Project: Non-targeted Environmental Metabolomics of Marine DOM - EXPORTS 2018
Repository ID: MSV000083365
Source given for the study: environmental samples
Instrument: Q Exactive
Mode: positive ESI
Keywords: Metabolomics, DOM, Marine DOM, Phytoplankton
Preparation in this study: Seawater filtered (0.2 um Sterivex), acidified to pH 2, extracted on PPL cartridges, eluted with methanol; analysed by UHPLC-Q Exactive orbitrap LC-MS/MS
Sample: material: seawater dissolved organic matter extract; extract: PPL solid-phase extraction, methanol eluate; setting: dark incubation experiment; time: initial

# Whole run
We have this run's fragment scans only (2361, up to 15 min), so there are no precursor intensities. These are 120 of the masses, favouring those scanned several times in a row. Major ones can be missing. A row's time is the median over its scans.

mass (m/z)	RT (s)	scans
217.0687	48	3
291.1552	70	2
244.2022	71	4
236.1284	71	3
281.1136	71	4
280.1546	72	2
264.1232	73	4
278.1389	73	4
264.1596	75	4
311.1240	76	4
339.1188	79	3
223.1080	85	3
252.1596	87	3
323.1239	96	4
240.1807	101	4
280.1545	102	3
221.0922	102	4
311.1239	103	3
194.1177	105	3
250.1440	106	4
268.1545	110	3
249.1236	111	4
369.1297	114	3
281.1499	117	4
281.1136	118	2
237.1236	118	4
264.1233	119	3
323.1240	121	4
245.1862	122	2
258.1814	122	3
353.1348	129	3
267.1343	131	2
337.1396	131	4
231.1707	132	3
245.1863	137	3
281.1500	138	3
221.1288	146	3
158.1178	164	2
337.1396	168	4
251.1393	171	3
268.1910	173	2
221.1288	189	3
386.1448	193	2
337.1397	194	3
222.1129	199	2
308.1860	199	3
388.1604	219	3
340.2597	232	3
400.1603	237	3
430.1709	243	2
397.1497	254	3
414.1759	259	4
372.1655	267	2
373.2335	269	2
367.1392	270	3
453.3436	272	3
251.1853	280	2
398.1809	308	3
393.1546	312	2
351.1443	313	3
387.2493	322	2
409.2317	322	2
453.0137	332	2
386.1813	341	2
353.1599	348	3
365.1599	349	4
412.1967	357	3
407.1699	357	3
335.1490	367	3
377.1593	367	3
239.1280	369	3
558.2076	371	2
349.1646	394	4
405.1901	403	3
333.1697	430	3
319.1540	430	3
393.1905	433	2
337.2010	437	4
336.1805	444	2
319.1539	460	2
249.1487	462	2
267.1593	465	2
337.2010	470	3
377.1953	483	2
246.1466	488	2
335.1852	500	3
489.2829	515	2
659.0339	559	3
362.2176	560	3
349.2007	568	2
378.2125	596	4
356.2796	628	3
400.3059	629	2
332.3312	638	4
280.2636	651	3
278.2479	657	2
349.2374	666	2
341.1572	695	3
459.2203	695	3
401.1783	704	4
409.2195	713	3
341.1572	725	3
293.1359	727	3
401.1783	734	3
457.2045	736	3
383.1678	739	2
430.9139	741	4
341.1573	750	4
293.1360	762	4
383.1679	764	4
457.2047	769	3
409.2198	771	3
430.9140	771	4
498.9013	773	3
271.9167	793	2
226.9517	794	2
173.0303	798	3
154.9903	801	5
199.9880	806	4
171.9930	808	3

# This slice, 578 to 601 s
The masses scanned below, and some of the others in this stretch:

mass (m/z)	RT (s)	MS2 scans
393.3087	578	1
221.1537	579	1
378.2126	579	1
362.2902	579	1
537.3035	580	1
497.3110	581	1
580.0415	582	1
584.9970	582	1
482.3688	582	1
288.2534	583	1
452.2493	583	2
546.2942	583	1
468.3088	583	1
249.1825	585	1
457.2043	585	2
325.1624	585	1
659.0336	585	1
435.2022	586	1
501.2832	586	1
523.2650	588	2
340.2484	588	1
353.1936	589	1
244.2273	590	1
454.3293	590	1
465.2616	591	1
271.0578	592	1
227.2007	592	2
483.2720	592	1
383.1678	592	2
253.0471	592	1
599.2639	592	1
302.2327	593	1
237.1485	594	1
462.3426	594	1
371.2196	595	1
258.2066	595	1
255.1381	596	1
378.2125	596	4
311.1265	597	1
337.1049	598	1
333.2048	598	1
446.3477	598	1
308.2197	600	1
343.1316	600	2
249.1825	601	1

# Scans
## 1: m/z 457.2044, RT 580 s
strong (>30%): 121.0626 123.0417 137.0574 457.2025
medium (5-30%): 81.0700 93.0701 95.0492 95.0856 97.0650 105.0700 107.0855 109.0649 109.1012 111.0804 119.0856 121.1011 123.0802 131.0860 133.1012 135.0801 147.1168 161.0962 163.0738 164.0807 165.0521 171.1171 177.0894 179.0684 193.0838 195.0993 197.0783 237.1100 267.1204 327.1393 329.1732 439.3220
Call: C20H34NaO10+; most likely C20H34O10 as [M+Na]+. No structure assigned. Estimated probability 0.86.
Peak assignments:
  m/z 457.2025 precursor
  m/z 267.1204 C12H20NaO5+ (loss of C8H14O5)
  m/z 237.1100 C11H18NaO4+
  m/z 197.0783 C8H14NaO4+
  m/z 195.0993 C9H16NaO3+
  m/z 193.0838 C9H14NaO3+
  m/z 179.0684 C8H12NaO3+
  m/z 177.0894 C9H14NaO2+
  m/z 171.1171 C13H15+
  m/z 165.0521 C7H10NaO3+
  m/z 163.0738 C8H12NaO2+
  m/z 161.0962 C11H13O+
  m/z 147.1168 C11H15+
  m/z 137.0574 C6H10NaO2+
  m/z 135.0801 C9H11O+
  m/z 133.1012 C10H13+
  m/z 131.0860 C10H11+
  m/z 123.0417 C5H8NaO2+
  m/z 121.1011 C9H13+
  m/z 121.0626 C6H10NaO+
  m/z 119.0856 C9H11+
  m/z 111.0804 C7H11O+
  m/z 109.1012 C8H13+
  m/z 109.0649 C7H9O+
  m/z 107.0855 C8H11+
  m/z 105.0700 C8H9+
  m/z 97.0650 C6H9O+
  m/z 95.0856 C7H11+
  m/z 95.0492 C6H7O+
  m/z 93.0701 C7H9+
  m/z 81.0700 C6H9+

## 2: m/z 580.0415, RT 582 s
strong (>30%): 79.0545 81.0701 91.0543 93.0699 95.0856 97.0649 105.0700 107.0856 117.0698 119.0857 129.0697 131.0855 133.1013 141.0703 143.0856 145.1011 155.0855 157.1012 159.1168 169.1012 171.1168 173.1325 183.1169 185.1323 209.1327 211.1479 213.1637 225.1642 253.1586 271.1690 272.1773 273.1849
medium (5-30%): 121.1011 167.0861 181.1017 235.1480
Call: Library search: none. No formula scored well. Small ions: 173.1325 C13H17+, 171.1168 C13H15+, 169.1012 C13H13+, 167.0861 C13H11+, 159.1168 C12H15+, 157.1012 C12H13+, 155.0855 C12H11+, 145.1011 C11H13+, 143.0856 C11H11+, 141.0703 C11H9+, 133.1013 C10H13+, 131.0855 C10H11+, 129.0697 C10H9+, 121.1011 C9H13+, 119.0857 C9H11+, 117.0698 C9H9+, 107.0856 C8H11+, 105.0700 C8H9+, 97.0649 C6H9O+, 95.0856 C7H11+, 93.0699 C7H9+, 91.0543 C7H7+, 81.0701 C6H9+, 79.0545 C6H7+. Often a marker: 91.0543 (benzyl or tropylium); isomers are possible.

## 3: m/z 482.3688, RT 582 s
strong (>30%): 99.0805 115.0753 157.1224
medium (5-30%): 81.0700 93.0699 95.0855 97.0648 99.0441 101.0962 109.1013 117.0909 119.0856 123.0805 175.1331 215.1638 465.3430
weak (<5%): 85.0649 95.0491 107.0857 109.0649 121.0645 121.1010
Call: C24H52NO8+; most likely C24H48O8 as [M+NH4]+. No structure assigned. Estimated probability 0.93.
Peak assignments:
  m/z 465.3430 C24H49O8+ (loss of NH3)
  m/z 215.1638 C12H23O3+
  m/z 175.1331 C9H19O3+
  m/z 157.1224 C9H17O2+
  m/z 121.1010 C9H13+
  m/z 121.0645 C8H9O+
  m/z 119.0856 C9H11+
  m/z 117.0909 C6H13O2+
  m/z 115.0753 C6H11O2+
  m/z 109.1013 C8H13+
  m/z 109.0649 C7H9O+
  m/z 107.0857 C8H11+
  m/z 101.0962 C6H13O+
  m/z 99.0805 C6H11O+
  m/z 99.0441 C5H7O2+
  m/z 97.0648 C6H9O+
  m/z 95.0855 C7H11+
  m/z 95.0491 C6H7O+
  m/z 93.0699 C7H9+
  m/z 85.0649 C5H9O+
  m/z 81.0700 C6H9+

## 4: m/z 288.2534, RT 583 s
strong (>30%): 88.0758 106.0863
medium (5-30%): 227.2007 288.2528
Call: Lauryl diethanolamide, CCCCCCCCCCCC(=O)N(CCO)CCO or a close isomer (C16H33NO3, [M+H]+). Estimated probability 0.99.
Structure candidates for C16H33NO3 [M+H]+, most likely first:
  Lauryl diethanolamide, CCCCCCCCCCCC(=O)N(CCO)CCO: 0.16
  none of these: 0.84
Peak assignments:
  m/z 288.2528 precursor
  m/z 227.2007 C14H27O2+ (loss of C2H7NO)
  m/z 106.0863 C4H12NO2+ (loss of C12H22O)
  m/z 88.0758 C4H10NO+

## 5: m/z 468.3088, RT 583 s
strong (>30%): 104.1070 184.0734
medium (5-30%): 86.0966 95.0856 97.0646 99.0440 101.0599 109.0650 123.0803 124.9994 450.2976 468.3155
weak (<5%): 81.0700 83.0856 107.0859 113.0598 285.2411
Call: lysophosphatidylcholine; LPC 14:0; C22H46NO7P; [M+H]+. Branching and the place of the chain on the backbone are not determined.
Peak assignments:
  m/z 450.2976 C22H45NO6P+ (loss of H2O)
  m/z 184.0734 C5H15NO4P+
  m/z 124.9994 C2H6O4P+
  m/z 113.0598 C6H9O2+
  m/z 109.0650 C7H9O+
  m/z 107.0859 C8H11+
  m/z 104.1070 C5H14NO+
  m/z 101.0599 C5H9O2+
  m/z 99.0440 C5H7O2+
  m/z 97.0646 C6H9O+
  m/z 95.0856 C7H11+
  m/z 86.0966 C5H12N+
  m/z 83.0856 C6H11+
  m/z 81.0700 C6H9+

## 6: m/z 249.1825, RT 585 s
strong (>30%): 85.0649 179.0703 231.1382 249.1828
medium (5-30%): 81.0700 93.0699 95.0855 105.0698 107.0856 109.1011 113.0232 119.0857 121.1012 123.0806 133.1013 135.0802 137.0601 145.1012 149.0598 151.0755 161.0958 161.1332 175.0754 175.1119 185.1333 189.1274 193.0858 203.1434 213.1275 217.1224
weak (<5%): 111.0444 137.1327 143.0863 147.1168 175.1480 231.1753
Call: Tentative composition C14H26NaO2+.

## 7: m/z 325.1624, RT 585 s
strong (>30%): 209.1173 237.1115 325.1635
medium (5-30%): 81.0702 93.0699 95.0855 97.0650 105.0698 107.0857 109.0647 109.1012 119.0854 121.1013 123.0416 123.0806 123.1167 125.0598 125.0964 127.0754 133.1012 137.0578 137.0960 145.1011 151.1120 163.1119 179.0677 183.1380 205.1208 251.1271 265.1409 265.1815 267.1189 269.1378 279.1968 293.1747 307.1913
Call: C15H26NaO6+; most likely C15H26O6 as [M+Na]+. No structure assigned. Estimated probability 0.98.
Peak assignments:
  m/z 325.1635 precursor
  m/z 269.1378 C14H21O5+
  m/z 265.1409 C13H22NaO4+ (loss of C2H4O2)
  m/z 251.1271 C14H19O4+
  m/z 237.1115 C13H17O4+
  m/z 209.1173 C12H17O3+
  m/z 205.1208 C11H18NaO2+ (loss of C4H8O4)
  m/z 183.1380 C11H19O2+ (loss of C4H7NaO4)
  m/z 179.0677 C8H12NaO3+ (loss of C7H14O3)
  m/z 163.1119 C11H15O+
  m/z 151.1120 C10H15O+ (loss of C5H11NaO5)
  m/z 145.1011 C11H13+
  m/z 137.0960 C9H13O+ (loss of C6H13NaO5)
  m/z 137.0578 C6H10NaO2+ (loss of C9H16O4)
  m/z 133.1012 C10H13+
  m/z 127.0754 C7H11O2+ (loss of C8H15NaO4)
  m/z 125.0964 C8H13O+
  m/z 125.0598 C7H9O2+
  m/z 123.1167 C9H15+
  m/z 123.0416 C5H8NaO2+
  m/z 121.1013 C9H13+
  m/z 119.0854 C9H11+
  m/z 109.1012 C8H13+
  m/z 109.0647 C7H9O+
  m/z 107.0857 C8H11+
  m/z 105.0698 C8H9+
  m/z 97.0650 C6H9O+
  m/z 95.0855 C7H11+
  m/z 93.0699 C7H9+
  m/z 81.0702 C6H9+

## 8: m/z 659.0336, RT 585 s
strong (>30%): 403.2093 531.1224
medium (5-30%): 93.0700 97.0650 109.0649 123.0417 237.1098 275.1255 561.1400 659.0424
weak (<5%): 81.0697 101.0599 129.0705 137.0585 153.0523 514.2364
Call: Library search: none. No formula scored well. Small ions: 109.0649 C7H9O+, 97.0650 C6H9O+, 93.0700 C7H9+.

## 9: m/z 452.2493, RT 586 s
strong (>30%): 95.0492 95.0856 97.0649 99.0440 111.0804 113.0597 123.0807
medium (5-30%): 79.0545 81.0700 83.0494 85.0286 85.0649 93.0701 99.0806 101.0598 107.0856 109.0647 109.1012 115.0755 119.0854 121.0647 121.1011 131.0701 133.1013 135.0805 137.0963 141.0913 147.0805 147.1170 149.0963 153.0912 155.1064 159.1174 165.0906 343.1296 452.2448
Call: Comes out with scan 1, and together they fit one molecule, C20H34O10, as [M+Na]+ there and [M+NH4]+ here. So this ion is probably C20H38NO10+.
Peak assignments:
  m/z 452.2448 precursor
  m/z 165.0906 C10H13O2+
  m/z 159.1174 C12H15+
  m/z 155.1064 C9H15O2+
  m/z 153.0912 C9H13O2+
  m/z 149.0963 C10H13O+
  m/z 147.1170 C11H15+
  m/z 147.0805 C10H11O+
  m/z 141.0913 C8H13O2+
  m/z 137.0963 C9H13O+
  m/z 135.0805 C9H11O+
  m/z 133.1013 C10H13+
  m/z 131.0701 C6H11O3+
  m/z 121.1011 C9H13+
  m/z 121.0647 C8H9O+
  m/z 119.0854 C9H11+
  m/z 115.0755 C6H11O2+
  m/z 113.0597 C6H9O2+
  m/z 111.0804 C7H11O+
  m/z 109.1012 C8H13+
  m/z 109.0647 C7H9O+
  m/z 107.0856 C8H11+
  m/z 101.0598 C5H9O2+
  m/z 99.0806 C6H11O+
  m/z 99.0440 C5H7O2+
  m/z 97.0649 C6H9O+
  m/z 95.0856 C7H11+
  m/z 95.0492 C6H7O+
  m/z 93.0701 C7H9+
  m/z 85.0649 C5H9O+
  m/z 85.0286 C4H5O2+
  m/z 83.0494 C5H7O+
  m/z 81.0700 C6H9+
  m/z 79.0545 C6H7+

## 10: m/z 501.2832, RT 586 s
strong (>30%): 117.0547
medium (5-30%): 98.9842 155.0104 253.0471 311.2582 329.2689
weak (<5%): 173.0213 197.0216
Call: A weak lead: LPG 16:0;O, C22H45O10P, [M+H]+. Estimated probability 0.63.
Peak assignments:
  m/z 329.2689 C19H37O4+ (loss of C3H9O6P)
  m/z 311.2582 C19H35O3+
  m/z 253.0471 C8H14O7P+
  m/z 197.0216 C5H10O6P+
  m/z 173.0213 C3H10O6P+
  m/z 155.0104 C3H8O5P+
  m/z 117.0547 C5H9O3+
  m/z 98.9842 H4O4P+

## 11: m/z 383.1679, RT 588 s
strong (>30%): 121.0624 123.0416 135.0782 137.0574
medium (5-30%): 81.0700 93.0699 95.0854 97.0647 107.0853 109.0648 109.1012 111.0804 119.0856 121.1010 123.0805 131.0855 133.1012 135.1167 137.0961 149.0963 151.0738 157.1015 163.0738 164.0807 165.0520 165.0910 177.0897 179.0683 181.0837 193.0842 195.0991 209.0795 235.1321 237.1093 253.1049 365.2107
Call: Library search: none. Candidate ion formulas, none certain: C17H28NaO8+ 0.31. Neutral losses: C6H10O4 to 237.1093. Small ions: 157.1015 C12H13+, 149.0963 C10H13O+, 137.0961 C9H13O+, 135.1167 C10H15+, 133.1012 C10H13+, 131.0855 C10H11+, 121.1010 C9H13+, 119.0856 C9H11+, 111.0804 C7H11O+, 109.1012 C8H13+, 109.0648 C7H9O+, 107.0853 C8H11+, 97.0647 C6H9O+, 95.0854 C7H11+, 93.0699 C7H9+, 81.0700 C6H9+.

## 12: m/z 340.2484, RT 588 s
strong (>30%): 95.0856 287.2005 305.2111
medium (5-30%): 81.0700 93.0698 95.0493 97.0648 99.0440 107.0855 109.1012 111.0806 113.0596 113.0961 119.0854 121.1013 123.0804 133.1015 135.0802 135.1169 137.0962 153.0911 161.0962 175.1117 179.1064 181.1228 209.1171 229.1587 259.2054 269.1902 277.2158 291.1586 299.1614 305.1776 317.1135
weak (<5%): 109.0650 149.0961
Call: Composition C19H34NO4+; not identified further. Estimated probability 1.00.
Peak assignments:
  m/z 305.2111 C19H29O3+ (loss of H2O + NH3)
  m/z 287.2005 C19H27O2+ (loss of 2 H2O + NH3)
  m/z 277.2158 C18H29O2+ (loss of CH5NO2)
  m/z 269.1902 C19H25O+
  m/z 259.2054 C18H27O+
  m/z 229.1587 C16H21O+
  m/z 209.1171 C12H17O3+ (loss of C7H17NO)
  m/z 181.1228 C11H17O2+ (loss of C8H17NO2)
  m/z 179.1064 C11H15O2+ (loss of C8H19NO2)
  m/z 175.1117 C12H15O+
  m/z 161.0962 C11H13O+
  m/z 153.0911 C9H13O2+ (loss of C10H21NO2)
  m/z 149.0961 C10H13O+ (loss of C9H21NO3)
  m/z 137.0962 C9H13O+
  m/z 135.1169 C10H15+
  m/z 135.0802 C9H11O+
  m/z 133.1015 C10H13+
  m/z 121.1013 C9H13+
  m/z 119.0854 C9H11+
  m/z 113.0961 C7H13O+
  m/z 113.0596 C6H9O2+
  m/z 111.0806 C7H11O+
  m/z 109.1012 C8H13+
  m/z 109.0650 C7H9O+
  m/z 107.0855 C8H11+
  m/z 99.0440 C5H7O2+
  m/z 97.0648 C6H9O+
  m/z 95.0856 C7H11+
  m/z 95.0493 C6H7O+
  m/z 93.0698 C7H9+
  m/z 81.0700 C6H9+

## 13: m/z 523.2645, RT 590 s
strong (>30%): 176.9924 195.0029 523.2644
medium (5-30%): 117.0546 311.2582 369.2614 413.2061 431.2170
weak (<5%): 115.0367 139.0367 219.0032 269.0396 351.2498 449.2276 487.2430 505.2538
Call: Appears at about the same time as scan 10, and the two masses fit one molecule, C22H45O10P, as [M+H]+ there and [M+Na]+ here. A weak lead: LPG 16:0;O, C22H45O10P, [M+Na]+. Estimated probability 0.78.
Peak assignments:
  m/z 523.2644 precursor
  m/z 505.2538 C22H43NaO9P+ (loss of H2O)
  m/z 449.2276 C19H39NaO8P+ (loss of C3H6O2)
  m/z 431.2170 C19H37NaO7P+ (loss of C3H8O3)
  m/z 369.2614 C19H38NaO5+ (loss of C3H7O5P)
  m/z 351.2498 C19H36NaO4+ (loss of C3H9O6P)
  m/z 311.2582 C19H35O3+
  m/z 219.0032 C5H9NaO6P+
  m/z 195.0029 C3H9NaO6P+
  m/z 176.9924 C3H7NaO5P+
  m/z 139.0367 C5H8NaO3+
  m/z 117.0546 C5H9O3+
  m/z 115.0367 C3H8NaO3+

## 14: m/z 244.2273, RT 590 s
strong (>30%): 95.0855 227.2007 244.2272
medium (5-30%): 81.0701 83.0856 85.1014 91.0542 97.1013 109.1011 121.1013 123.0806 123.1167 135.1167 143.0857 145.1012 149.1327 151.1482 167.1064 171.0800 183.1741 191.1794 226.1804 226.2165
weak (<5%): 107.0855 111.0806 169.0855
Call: [M+H]+ of C14H29NO2; a weak lead is N-lauroylethanolamine, CCCCCCCCCCCC(=O)NCCO or something close to it. Estimated probability 0.69. Likely class: Organonitrogen compounds.
Peak assignments:
  m/z 244.2272 precursor
  m/z 227.2007 C14H27O2+ (loss of NH3)
  m/z 226.2165 C14H28NO+ (loss of H2O)
  m/z 191.1794 C14H23+ (loss of 2 H2O + NH3)
  m/z 183.1741 C12H23O+ (loss of C2H7NO)
  m/z 151.1482 C11H19+
  m/z 149.1327 C11H17+
  m/z 123.1167 C9H15+
  m/z 121.1013 C9H13+
  m/z 111.0806 C7H11O+
  m/z 109.1011 C8H13+
  m/z 107.0855 C8H11+
  m/z 97.1013 C7H13+ (loss of C7H17NO2)
  m/z 95.0855 C7H11+
  m/z 91.0542 C7H7+
  m/z 85.1014 C6H13+ (loss of C8H17NO2)
  m/z 83.0856 C6H11+ (loss of C8H19NO2)
  m/z 81.0701 C6H9+

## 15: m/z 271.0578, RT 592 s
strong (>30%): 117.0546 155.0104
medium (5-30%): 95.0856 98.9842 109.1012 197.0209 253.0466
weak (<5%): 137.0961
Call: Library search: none. Candidate ion formulas, none certain: C8H16O8P+ 0.79; C13H12NaO5+ 0.18. If right, neutral C8H15O8P, [M+H]+. If C8H16O8P+: assigned product ions: 253.0466 C8H14O7P+, 197.0209 C5H10O6P+, 155.0104 C3H8O5P+, 117.0546 C5H9O3+, 98.9842 H4O4P+, 95.0856 C7H11+.

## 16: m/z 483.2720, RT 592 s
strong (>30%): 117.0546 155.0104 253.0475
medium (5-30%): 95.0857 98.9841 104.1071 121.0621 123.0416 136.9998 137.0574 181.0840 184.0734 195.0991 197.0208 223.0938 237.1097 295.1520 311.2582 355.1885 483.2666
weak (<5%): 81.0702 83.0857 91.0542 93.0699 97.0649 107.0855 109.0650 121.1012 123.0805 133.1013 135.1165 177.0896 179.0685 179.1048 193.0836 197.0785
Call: [M+H]+ of LPG 16:1, C22H43O9P. Estimated probability 0.91.
Peak assignments:
  m/z 483.2666 precursor
  m/z 355.1885 C15H32O7P+ (loss of C7H12O2)
  m/z 311.2582 C19H35O3+ (loss of C3H9O6P)
  m/z 253.0475 C8H14O7P+
  m/z 197.0208 C5H10O6P+
  m/z 155.0104 C3H8O5P+
  m/z 136.9998 C3H6O4P+
  m/z 135.1165 C10H15+
  m/z 133.1013 C10H13+
  m/z 121.1012 C9H13+
  m/z 117.0546 C5H9O3+
  m/z 109.0650 C7H9O+
  m/z 107.0855 C8H11+
  m/z 98.9841 H4O4P+
  m/z 97.0649 C6H9O+
  m/z 95.0857 C7H11+
  m/z 93.0699 C7H9+
  m/z 91.0542 C7H7+
  m/z 83.0857 C6H11+
  m/z 81.0702 C6H9+

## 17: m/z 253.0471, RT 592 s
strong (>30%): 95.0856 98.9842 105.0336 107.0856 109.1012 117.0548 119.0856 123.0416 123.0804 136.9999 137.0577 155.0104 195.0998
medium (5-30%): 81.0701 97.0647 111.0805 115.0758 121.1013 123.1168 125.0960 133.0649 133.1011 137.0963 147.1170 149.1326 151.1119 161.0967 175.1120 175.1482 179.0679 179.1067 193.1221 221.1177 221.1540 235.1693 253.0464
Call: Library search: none. No formula scored well. Small ions: 117.0548 C5H9O3+, 115.0758 C6H11O2+, 111.0805 C7H11O+, 97.0647 C6H9O+, 95.0856 C7H11+, 81.0701 C6H9+.

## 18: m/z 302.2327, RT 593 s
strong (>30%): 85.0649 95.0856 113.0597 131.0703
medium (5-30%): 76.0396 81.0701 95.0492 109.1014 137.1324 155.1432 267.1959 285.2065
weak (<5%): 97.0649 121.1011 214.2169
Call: Composition C16H32NO4+; not identified further. Estimated probability 1.00.
Peak assignments:
  m/z 285.2065 C16H29O4+ (loss of NH3)
  m/z 267.1959 C16H27O3+ (loss of H2O + NH3)
  m/z 214.2169 C13H28NO+ (loss of C3H4O3)
  m/z 155.1432 C10H19O+ (loss of C6H13NO3)
  m/z 137.1324 C10H17+ (loss of C6H15NO4)
  m/z 131.0703 C6H11O3+ (loss of C10H21NO)
  m/z 121.1011 C9H13+
  m/z 113.0597 C6H9O2+ (loss of C10H23NO2)
  m/z 109.1014 C8H13+ (loss of C8H19NO4)
  m/z 97.0649 C6H9O+
  m/z 95.0856 C7H11+
  m/z 95.0492 C6H7O+
  m/z 85.0649 C5H9O+
  m/z 81.0701 C6H9+

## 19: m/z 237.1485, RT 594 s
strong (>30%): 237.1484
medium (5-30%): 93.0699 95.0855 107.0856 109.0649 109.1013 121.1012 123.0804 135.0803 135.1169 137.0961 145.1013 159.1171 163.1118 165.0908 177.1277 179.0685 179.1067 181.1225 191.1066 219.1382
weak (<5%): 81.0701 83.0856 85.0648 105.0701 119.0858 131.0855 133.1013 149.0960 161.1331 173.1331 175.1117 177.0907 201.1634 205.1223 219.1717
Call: Level 3: related to the [M+H]+ ion of Walleminone, C=C1CC(O)C(O)C(C)C(=O)CC2C1CC2(C)C, with -CH4 (-16.0313 Da). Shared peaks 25, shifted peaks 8. Likely C14H20O3, observed as [M+H]+. The scaffold is a hypothesis.
Peak assignments:
  m/z 237.1484 precursor
  m/z 219.1382 C14H19O2+ (loss of H2O)
  m/z 181.1225 C11H17O2+ (loss of C3H4O)
  m/z 179.1067 C11H15O2+ (loss of C3H6O)
  m/z 177.1277 C12H17O+ (loss of C2H4O2)
  m/z 175.1117 C12H15O+ (loss of C2H6O2)
  m/z 173.1331 C13H17+ (loss of CH2O2 + H2O)
  m/z 165.0908 C10H13O2+ (loss of C4H8O)
  m/z 163.1118 C11H15O+ (loss of C3H6O2)
  m/z 161.1331 C12H17+ (loss of C2H4O3)
  m/z 159.1171 C12H15+ (loss of C2H6O3)
  m/z 149.0960 C10H13O+ (loss of C4H8O2)
  m/z 145.1013 C11H13+ (loss of C3H8O3)
  m/z 137.0961 C9H13O+ (loss of C5H8O2)
  m/z 135.1169 C10H15+ (loss of C4H6O3)
  m/z 135.0803 C9H11O+ (loss of C5H10O2)
  m/z 133.1013 C10H13+ (loss of C4H8O3)
  m/z 131.0855 C10H11+ (loss of C4H10O3)
  m/z 121.1012 C9H13+ (loss of C5H8O3)
  m/z 119.0858 C9H11+ (loss of C5H10O3)
  m/z 109.1013 C8H13+ (loss of C6H8O3)
  m/z 109.0649 C7H9O+ (loss of C7H12O2)
  m/z 107.0856 C8H11+ (loss of C6H10O3)
  m/z 105.0701 C8H9+ (loss of C6H12O3)
  m/z 95.0855 C7H11+ (loss of C7H10O3)
  m/z 93.0699 C7H9+ (loss of C7H12O3)
  m/z 85.0648 C5H9O+ (loss of C9H12O2)
  m/z 83.0856 C6H11+ (loss of C8H10O3)
  m/z 81.0701 C6H9+ (loss of C8H12O3)

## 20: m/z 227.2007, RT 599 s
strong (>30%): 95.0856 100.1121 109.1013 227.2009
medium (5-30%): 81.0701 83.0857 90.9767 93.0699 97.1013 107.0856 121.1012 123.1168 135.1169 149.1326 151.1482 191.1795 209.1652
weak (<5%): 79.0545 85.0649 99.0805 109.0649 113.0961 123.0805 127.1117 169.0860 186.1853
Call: Elutes with scan 14, and together they fit one molecule, C14H29NO2, as [M+H]+ there and [M+H-NH3]+ here. So this ion is probably C14H27O2+.
Peak assignments:
  m/z 227.2009 precursor
  m/z 191.1795 C14H23+ (loss of 2 H2O)
  m/z 151.1482 C11H19+ (loss of C3H8O2)
  m/z 149.1326 C11H17+
  m/z 127.1117 C8H15O+ (loss of C6H12O)
  m/z 123.1168 C9H15+ (loss of C5H12O2)
  m/z 121.1012 C9H13+
  m/z 113.0961 C7H13O+ (loss of C7H14O)
  m/z 109.1013 C8H13+ (loss of C6H14O2)
  m/z 109.0649 C7H9O+
  m/z 107.0856 C8H11+
  m/z 99.0805 C6H11O+ (loss of C8H16O)
  m/z 97.1013 C7H13+ (loss of C7H14O2)
  m/z 95.0856 C7H11+ (loss of C7H16O2)
  m/z 93.0699 C7H9+
  m/z 85.0649 C5H9O+ (loss of C9H18O)
  m/z 83.0857 C6H11+ (loss of C8H16O2)
  m/z 81.0701 C6H9+ (loss of C8H18O2)
  m/z 79.0545 C6H7+

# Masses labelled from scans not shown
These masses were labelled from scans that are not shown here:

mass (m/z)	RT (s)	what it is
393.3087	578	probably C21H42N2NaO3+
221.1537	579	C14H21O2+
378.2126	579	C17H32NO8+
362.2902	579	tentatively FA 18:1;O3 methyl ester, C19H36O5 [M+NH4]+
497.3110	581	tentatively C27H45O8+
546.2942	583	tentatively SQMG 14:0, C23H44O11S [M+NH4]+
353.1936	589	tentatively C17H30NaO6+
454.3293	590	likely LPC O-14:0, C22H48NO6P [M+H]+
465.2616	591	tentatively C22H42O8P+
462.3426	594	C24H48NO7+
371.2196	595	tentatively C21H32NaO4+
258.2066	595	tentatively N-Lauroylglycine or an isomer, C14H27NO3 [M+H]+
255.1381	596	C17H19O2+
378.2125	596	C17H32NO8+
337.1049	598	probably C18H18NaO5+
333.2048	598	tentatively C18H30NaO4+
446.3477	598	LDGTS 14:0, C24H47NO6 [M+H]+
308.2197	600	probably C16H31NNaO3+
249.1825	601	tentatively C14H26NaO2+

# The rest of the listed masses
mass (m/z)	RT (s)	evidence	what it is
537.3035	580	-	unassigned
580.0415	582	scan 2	unassigned
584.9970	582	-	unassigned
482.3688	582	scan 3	probably C24H48O8 [M+NH4]+
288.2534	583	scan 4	Lauryl diethanolamide or an isomer, C16H33NO3 [M+H]+, usually a lab contaminant
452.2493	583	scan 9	probably C20H34O10 [M+NH4]+
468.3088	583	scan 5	LPC 14:0, C22H46NO7P [M+H]+
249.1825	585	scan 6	tentatively C14H26NaO2+
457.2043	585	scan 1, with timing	probably [M+Na]+ of the molecule that gives 452.2493 (C20H34O10)
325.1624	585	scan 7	probably C15H26O6 [M+Na]+
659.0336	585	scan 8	unassigned
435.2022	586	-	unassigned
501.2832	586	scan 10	tentatively LPG 16:0;O, C22H45O10P [M+H]+
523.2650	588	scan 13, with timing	probably [M+Na]+ of the molecule that gives 501.2832 (tentatively LPG 16:0;O)
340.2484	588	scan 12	C19H34NO4+
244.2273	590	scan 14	tentatively N-lauroylethanolamine or an isomer, C14H29NO2 [M+H]+
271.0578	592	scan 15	unassigned
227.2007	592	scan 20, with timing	probably [M+H-NH3]+ of the molecule that gives 244.2273 (tentatively N-lauroylethanolamine or an isomer)
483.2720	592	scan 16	LPG 16:1, C22H43O9P [M+H]+
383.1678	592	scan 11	unassigned
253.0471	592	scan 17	unassigned
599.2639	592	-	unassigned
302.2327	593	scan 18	C16H32NO4+
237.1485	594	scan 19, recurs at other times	probably C14H20O3 [M+H]+ (perhaps background, or a peak's tail)
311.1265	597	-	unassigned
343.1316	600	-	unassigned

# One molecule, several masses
- At 583 s, 2 masses probably come from one molecule, C20H34O10: 452.2493 [M+NH4]+ and 457.2043 [M+Na]+.
- At 586 s, 2 masses probably come from one molecule, tentatively LPG 16:0;O (C22H45O10P): 501.2832 [M+H]+ and 523.2650 [M+Na]+.
- At 590 s, 2 masses probably come from one molecule, tentatively N-lauroylethanolamine or an isomer (C14H29NO2): 244.2273 [M+H]+ and 227.2007 [M+H-NH3]+.